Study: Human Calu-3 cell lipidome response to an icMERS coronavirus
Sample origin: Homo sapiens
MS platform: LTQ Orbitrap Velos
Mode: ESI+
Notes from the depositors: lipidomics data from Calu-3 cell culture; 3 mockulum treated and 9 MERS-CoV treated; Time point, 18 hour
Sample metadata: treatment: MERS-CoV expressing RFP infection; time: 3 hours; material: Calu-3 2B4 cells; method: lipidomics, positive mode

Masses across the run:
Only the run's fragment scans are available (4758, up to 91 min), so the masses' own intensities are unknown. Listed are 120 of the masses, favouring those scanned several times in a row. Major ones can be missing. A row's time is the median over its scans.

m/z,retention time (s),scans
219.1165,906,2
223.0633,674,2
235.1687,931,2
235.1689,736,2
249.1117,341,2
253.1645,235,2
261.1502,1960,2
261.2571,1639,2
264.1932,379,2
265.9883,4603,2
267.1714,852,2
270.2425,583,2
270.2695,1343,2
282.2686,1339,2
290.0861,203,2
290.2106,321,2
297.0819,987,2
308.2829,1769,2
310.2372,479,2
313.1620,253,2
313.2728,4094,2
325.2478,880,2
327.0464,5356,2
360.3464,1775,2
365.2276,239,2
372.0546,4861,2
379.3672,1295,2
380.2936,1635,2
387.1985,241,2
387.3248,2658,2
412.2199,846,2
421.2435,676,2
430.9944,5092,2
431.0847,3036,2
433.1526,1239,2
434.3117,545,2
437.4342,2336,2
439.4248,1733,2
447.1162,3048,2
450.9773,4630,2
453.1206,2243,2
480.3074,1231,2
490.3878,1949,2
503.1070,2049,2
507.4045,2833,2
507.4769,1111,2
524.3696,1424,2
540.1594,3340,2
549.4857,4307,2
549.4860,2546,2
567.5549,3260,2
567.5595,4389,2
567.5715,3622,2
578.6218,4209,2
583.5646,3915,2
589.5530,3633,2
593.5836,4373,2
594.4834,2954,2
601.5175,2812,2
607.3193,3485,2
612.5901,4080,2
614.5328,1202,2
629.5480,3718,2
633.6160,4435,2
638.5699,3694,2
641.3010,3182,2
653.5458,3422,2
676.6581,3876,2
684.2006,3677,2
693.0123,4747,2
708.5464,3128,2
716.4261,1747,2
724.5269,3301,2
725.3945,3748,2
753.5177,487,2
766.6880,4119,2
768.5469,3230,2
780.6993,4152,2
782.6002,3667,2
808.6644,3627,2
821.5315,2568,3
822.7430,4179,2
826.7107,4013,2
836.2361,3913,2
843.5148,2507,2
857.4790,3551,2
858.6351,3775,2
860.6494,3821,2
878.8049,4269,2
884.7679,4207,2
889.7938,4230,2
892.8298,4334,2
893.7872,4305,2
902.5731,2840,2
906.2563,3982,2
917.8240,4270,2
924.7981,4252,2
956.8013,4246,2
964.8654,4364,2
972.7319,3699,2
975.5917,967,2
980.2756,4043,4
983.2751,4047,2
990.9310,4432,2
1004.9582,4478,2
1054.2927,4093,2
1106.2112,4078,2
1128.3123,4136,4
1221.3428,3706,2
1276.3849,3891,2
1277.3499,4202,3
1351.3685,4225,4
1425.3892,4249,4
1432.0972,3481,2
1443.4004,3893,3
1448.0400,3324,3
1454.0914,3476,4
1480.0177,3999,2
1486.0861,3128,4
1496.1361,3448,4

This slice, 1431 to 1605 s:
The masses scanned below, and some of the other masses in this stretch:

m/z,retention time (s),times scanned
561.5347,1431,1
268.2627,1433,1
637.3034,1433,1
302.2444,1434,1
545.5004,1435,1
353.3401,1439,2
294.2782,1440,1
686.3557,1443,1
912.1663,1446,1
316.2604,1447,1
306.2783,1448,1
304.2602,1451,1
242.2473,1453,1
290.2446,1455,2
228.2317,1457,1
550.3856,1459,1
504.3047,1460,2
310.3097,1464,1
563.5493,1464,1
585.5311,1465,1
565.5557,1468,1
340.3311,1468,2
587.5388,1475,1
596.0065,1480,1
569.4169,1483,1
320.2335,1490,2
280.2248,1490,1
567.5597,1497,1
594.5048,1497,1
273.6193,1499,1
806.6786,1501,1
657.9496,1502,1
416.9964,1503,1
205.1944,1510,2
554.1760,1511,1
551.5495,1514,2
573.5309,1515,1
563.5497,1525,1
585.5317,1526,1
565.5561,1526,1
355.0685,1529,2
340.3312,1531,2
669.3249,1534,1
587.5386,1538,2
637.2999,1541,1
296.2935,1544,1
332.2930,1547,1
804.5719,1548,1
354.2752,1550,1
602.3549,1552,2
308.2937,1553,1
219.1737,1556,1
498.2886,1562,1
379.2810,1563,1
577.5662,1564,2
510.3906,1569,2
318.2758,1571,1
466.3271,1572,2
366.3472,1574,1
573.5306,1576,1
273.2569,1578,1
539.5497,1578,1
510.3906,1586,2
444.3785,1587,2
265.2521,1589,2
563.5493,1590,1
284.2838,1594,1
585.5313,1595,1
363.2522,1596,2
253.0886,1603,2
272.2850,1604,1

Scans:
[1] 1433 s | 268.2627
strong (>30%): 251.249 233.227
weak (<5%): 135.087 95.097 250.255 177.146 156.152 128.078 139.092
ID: Best ion formula, uncertain: C17H34NO+. Much of the strong signal is not assigned to this ion.

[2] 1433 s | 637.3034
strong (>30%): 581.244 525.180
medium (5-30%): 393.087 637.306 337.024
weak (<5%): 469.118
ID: Neutral losses: C4H8 to 581.244. Formula candidates: C27H50NaO15+, score 0.49. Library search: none.

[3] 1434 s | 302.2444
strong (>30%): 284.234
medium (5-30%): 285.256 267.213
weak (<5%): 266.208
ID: A weak lead: FA 18:2 amide, C18H33NO, [M+Na]+. This ion alone may not settle the call. Estimated probability 0.68.
Peak assignments: 284.234: C18H31NNa+

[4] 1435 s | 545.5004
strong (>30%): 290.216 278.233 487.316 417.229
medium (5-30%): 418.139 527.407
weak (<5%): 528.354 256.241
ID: Ion formula C33H66N2NaO2+; adduct and structure open. This ion alone may not settle the call. Much of the strong signal is not assigned to this ion.

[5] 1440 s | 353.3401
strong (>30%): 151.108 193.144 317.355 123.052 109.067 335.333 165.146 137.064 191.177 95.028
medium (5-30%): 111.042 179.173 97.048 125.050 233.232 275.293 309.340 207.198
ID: Ion formula C23H45O2+; adduct and structure open. A better scan would help confirm this. Much of the strong signal is not assigned to this ion.

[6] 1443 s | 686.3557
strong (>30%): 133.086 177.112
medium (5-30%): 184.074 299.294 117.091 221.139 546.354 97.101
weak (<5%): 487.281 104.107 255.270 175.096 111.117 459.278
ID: By mass alone: 133.086 C6H13O3+, 117.091 C6H13O2+, 97.101 C7H13+. Often a marker: 133.086 (polyethylene glycol unit); isomers are possible. No formula scored well. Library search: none.

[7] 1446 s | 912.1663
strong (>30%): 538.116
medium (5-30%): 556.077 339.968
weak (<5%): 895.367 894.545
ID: [M+H]+ of C27H44N7O20P3S; probably 3-Hydroxy-3-methylglutaryl-CoA, CC(O)(CC(=O)O)CC(=O)SCCNC(=O)CCNC(=O)C(O)C(C)(C)COP(=O)(O)OP(=O)(O)OCC1OC(n2cnc3c(N)ncnc32)C(O)C1OP(=O)(O)O or a near isomer. A better scan would help confirm this. Estimated probability 0.78.
Candidates for C27H44N7O20P3S [M+H]+, with the chance of each: 3-Hydroxy-3-methylglutaryl-CoA, CC(O)(CC(=O)O)CC(=O)SCCNC(=O)CCNC(=O)C(O)C(C)(C)COP(=O)(O)OP(=O)(O)OCC1OC(n2cnc3c(N)ncnc32)C(O)C1OP(=O)(O)O 0.40; 3-Hydroxyadipyl-CoA, CC(C)(COP(=O)(O)OP(=O)(O)OCC1OC(n2cnc3c(N)ncnc32)C(O)C1OP(=O)(O)O)C(O)C(=O)NCCC(=O)NCCSC(=O)CC(O)CCC(=O)O 0.07; 2-hydroxyadipoyl-CoA, CC(C)(COP(=O)(O)OP(=O)(O)OCC1OC(n2cnc3c(N)ncnc32)C(O)C1OP(=O)(O)O)C(O)C(=O)NCCC(=O)NCCSC(=O)C(O)CCCC(=O)O 0.03; CC(O)(CCC(=O)SCCNC(=O)CCNC(=O)C(O)C(C)(C)COP(=O)(O)OP(=O)(O)OCC1OC(n2cnc3c(N)ncnc32)C(O)C1OP(=O)(O)O)C(=O)O 0.03; none of these 0.47

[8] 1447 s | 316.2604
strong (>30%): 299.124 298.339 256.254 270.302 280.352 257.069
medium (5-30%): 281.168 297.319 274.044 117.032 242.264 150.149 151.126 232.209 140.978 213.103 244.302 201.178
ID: Ion formula C19H35NNaO+; adduct and structure open. This ion alone may not settle the call. Much of the strong signal is not assigned to this ion.

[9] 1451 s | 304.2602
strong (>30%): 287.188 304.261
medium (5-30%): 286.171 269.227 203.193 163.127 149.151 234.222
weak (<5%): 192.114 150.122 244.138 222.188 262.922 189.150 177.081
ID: Best ion formula, uncertain: C18H35NNaO+. This ion alone may not settle the call. Much of the strong signal is not assigned to this ion.

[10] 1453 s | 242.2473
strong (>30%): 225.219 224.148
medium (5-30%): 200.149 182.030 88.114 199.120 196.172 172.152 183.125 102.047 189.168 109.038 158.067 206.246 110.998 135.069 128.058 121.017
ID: Best ion formula, uncertain: C15H32NO+. Much of the strong signal is not assigned to this ion.

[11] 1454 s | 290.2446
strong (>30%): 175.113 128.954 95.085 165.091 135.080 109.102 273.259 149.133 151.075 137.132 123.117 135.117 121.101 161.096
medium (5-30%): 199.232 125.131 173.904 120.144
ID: Ion formula C17H33NNaO+; adduct and structure open. This ion alone may not settle the call.

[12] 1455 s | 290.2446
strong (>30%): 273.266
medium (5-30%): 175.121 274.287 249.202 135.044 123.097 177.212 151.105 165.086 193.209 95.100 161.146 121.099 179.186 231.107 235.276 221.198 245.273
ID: Best ion formula, uncertain: C17H33NNaO+. This ion alone may not settle the call. Much of the strong signal is not assigned to this ion.

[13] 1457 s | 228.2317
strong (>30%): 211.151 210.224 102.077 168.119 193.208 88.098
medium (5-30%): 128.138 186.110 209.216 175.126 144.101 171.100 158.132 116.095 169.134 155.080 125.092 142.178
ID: Best ion formula, uncertain: C14H30NO+. Much of the strong signal is not assigned to this ion.

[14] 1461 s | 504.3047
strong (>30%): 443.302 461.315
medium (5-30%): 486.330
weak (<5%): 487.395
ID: Ion formula C23H48NNaO7P+; adduct and structure open. A better scan would help confirm this. Much of the strong signal is not assigned to this ion.

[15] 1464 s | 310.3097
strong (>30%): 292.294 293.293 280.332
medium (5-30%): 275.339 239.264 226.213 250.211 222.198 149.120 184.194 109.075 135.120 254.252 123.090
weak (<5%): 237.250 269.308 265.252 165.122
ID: Best ion formula, uncertain: C20H40NO+. A better scan would help confirm this. Much of the strong signal is not assigned to this ion.

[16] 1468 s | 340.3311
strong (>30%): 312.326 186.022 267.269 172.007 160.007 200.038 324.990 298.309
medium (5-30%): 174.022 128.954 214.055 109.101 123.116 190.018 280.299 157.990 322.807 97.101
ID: By mass alone: 123.116 C9H15+, 109.101 C8H13+, 97.101 C7H13+. No formula scored well. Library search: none.

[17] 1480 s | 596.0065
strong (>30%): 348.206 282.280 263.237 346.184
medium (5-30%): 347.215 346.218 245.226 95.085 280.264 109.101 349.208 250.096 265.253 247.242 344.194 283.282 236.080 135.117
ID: By mass alone: 135.117 C10H15+, 109.101 C8H13+, 95.085 C7H11+. No formula scored well. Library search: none.

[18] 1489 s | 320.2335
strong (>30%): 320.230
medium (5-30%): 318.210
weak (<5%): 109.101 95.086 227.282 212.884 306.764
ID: By mass alone: 109.101 C8H13+, 95.086 C7H11+. No formula scored well. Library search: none.

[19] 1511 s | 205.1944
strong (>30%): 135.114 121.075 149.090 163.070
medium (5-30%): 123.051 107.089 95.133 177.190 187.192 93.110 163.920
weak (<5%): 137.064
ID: Best ion formula, uncertain: C15H25+. Much of the strong signal is not assigned to this ion.

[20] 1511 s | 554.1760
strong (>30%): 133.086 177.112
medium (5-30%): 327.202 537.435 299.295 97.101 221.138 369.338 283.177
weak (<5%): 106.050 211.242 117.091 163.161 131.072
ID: By mass alone: 133.086 C6H13O3+, 97.101 C7H13+. Often a marker: 133.086 (polyethylene glycol unit); isomers are possible. No formula scored well. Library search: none.

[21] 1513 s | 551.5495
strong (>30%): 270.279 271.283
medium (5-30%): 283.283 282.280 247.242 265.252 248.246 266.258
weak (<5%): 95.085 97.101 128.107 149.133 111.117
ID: Best ion formula, uncertain: C35H71N2O2+. Estimated probability 0.54.
Peak assignments: 247.242: C18H31+; 265.252: C18H33O+; 270.279: C17H36NO+; 282.280: C18H36NO+
Candidates for C35H70N2O2 [M+H]+, with the chance of each: N-[(heptadecanoylamino)methyl]heptadecanamide, CCCCCCCCCCCCCCCCC(=O)NCNC(=O)CCCCCCCCCCCCCCCC 0.50; none of these 0.50

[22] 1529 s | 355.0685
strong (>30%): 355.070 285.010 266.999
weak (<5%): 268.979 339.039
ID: Reads as siloxane background ion. Estimated probability 0.95.

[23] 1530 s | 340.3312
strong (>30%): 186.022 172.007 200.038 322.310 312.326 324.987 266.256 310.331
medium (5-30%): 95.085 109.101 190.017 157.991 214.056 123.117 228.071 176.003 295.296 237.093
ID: By mass alone: 123.117 C9H15+, 109.101 C8H13+, 95.085 C7H11+. No formula scored well. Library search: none.

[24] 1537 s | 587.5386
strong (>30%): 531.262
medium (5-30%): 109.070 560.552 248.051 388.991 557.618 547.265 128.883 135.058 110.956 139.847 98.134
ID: Best ion formula, uncertain: C39H71O3+. This ion alone may not settle the call.

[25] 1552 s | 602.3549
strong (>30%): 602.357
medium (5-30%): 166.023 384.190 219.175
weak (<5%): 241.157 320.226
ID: [M+Na]+ of C34H49N3O5, probably Cn1c(=O)n(Cc2cc(C(C)(C)C)c(O)c(C(C)(C)C)c2)c(=O)n(Cc2cc(C(C)(C)C)c(O)c(C(C)(C)C)c2)c1=O. Estimated probability 0.77. Likely class: Benzene and substituted derivatives.
Peak assignments: 166.023: C4H5N3NaO3+; 219.175: C15H23O+; 241.157: C15H22NaO+; 384.190: C19H27N3NaO4+; 602.357: C34H49N3NaO5+ (precursor)
Candidates for C34H49N3O5 [M+Na]+, with the chance of each: Cn1c(=O)n(Cc2cc(C(C)(C)C)c(O)c(C(C)(C)C)c2)c(=O)n(Cc2cc(C(C)(C)C)c(O)c(C(C)(C)C)c2)c1=O 0.77; none of these 0.23

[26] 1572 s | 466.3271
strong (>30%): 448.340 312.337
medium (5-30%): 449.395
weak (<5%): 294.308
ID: Ion formula C23H49NO6P+; adduct and structure open. A better scan would help confirm this. Much of the strong signal is not assigned to this ion.

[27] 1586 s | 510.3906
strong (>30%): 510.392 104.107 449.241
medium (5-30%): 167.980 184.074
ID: A weak lead: LPC O-18:0, C26H56NO6P, [M+H]+. Estimated probability 0.68.
Peak assignments: 104.107: C5H14NO+; 184.074: C5H15NO4P+; 510.392: C26H57NO6P+ (precursor)

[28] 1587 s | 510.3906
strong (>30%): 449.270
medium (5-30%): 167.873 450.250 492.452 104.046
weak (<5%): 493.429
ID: Ion formula C26H57NO6P+; adduct and structure open. A better scan would help confirm this. Much of the strong signal is not assigned to this ion.

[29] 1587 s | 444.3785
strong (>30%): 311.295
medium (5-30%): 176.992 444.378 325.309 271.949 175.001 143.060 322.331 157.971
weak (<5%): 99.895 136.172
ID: Formula candidates: C24H50N3O4+, score 0.16. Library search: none.

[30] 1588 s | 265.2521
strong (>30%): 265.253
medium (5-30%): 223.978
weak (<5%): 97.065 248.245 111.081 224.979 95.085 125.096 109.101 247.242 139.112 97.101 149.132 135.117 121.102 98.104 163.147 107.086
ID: Ion formula C18H33O+; adduct and structure open. Estimated probability 1.00.
Peak assignments: 95.085: C7H11+; 97.065: C6H9O+; 97.101: C7H13+; 107.086: C8H11+; 109.101: C8H13+; 111.081: C7H11O+; 121.102: C9H13+; 125.096: C8H13O+; 135.117: C10H15+; 139.112: C9H15O+; 149.132: C11H17+; 163.147: C12H19+; 247.242: C18H31+; 265.253: C18H33O+ (precursor)

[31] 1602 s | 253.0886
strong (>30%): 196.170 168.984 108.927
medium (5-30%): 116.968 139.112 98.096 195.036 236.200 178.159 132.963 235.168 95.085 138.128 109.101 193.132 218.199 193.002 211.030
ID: By mass alone: 139.112 C9H15O+, 109.101 C8H13+, 95.085 C7H11+. No formula scored well. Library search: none.

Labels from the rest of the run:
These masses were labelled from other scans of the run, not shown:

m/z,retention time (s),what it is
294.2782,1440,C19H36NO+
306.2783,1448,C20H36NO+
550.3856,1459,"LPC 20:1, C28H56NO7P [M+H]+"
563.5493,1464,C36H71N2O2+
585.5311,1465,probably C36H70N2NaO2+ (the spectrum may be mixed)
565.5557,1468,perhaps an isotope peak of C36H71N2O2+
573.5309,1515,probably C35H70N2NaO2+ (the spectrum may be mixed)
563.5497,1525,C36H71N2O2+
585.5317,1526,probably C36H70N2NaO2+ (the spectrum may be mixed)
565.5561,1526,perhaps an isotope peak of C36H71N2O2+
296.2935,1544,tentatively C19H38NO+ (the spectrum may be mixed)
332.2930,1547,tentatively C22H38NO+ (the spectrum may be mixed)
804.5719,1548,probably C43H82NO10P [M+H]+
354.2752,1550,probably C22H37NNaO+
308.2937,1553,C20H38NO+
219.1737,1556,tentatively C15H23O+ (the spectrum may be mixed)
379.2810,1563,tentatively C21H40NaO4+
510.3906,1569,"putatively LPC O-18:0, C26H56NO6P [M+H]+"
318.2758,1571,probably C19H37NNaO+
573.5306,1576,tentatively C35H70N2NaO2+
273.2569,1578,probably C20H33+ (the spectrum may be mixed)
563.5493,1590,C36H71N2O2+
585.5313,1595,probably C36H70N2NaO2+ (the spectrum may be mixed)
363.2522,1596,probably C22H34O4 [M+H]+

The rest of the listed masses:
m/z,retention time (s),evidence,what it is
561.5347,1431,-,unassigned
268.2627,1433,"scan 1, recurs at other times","tentatively C17H34NO+ (the spectrum may be mixed) (perhaps background, or a peak's tail)"
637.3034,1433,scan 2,unassigned
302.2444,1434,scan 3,"tentatively FA 18:2 amide, C18H33NO [M+Na]+"
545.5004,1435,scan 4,probably C33H66N2NaO2+ (the spectrum may be mixed)
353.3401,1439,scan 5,probably C23H45O2+ (the spectrum may be mixed)
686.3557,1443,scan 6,unassigned
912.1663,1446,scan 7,"likely 3-Hydroxy-3-methylglutaryl-CoA or an isomer, C27H44N7O20P3S [M+H]+"
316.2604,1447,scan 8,probably C19H35NNaO+ (the spectrum may be mixed)
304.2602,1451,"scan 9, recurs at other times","tentatively C18H35NNaO+ (the spectrum may be mixed) (perhaps background, or a peak's tail)"
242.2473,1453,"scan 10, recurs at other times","tentatively C15H32NO+ (the spectrum may be mixed) (perhaps background, or a peak's tail)"
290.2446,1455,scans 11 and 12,probably C17H33NNaO+
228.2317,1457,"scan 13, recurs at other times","tentatively C14H30NO+ (the spectrum may be mixed) (perhaps background, or a peak's tail)"
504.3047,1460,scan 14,probably C23H48NNaO7P+ (the spectrum may be mixed)
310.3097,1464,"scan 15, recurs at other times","tentatively C20H40NO+ (the spectrum may be mixed) (perhaps background, or a peak's tail)"
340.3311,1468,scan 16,unassigned
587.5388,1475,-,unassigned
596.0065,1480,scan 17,unassigned
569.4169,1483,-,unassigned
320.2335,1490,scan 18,unassigned
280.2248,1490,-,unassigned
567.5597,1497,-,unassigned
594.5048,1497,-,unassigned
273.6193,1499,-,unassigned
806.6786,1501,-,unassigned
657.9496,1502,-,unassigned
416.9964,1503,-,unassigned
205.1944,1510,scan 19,tentatively C15H25+ (the spectrum may be mixed)
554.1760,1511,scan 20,unassigned
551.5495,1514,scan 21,tentatively C35H71N2O2+
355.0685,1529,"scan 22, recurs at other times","probably a siloxane background ion (perhaps background, or a peak's tail)"
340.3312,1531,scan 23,unassigned
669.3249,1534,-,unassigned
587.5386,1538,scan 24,tentatively C39H71O3+
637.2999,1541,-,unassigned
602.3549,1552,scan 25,"likely Cn1c(=O)n(Cc2cc(C(C)(C)C)c(O)c(C(C)(C)C)c2)c(=O)n(Cc2cc(C(C)(C)C)c(O)c(C(C)(C)C)c2)c1=O, C34H49N3O5 [M+Na]+, usually a lab contaminant"
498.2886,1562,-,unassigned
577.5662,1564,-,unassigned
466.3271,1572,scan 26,probably C23H49NO6P+ (the spectrum may be mixed)
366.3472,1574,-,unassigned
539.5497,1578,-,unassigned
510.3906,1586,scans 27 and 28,"tentatively LPC O-18:0, C26H56NO6P [M+H]+"
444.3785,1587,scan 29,unassigned
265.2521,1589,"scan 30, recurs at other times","C18H33O+ (perhaps background, or a peak's tail)"
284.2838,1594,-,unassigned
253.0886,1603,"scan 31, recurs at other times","unassigned (perhaps background, or a peak's tail)"
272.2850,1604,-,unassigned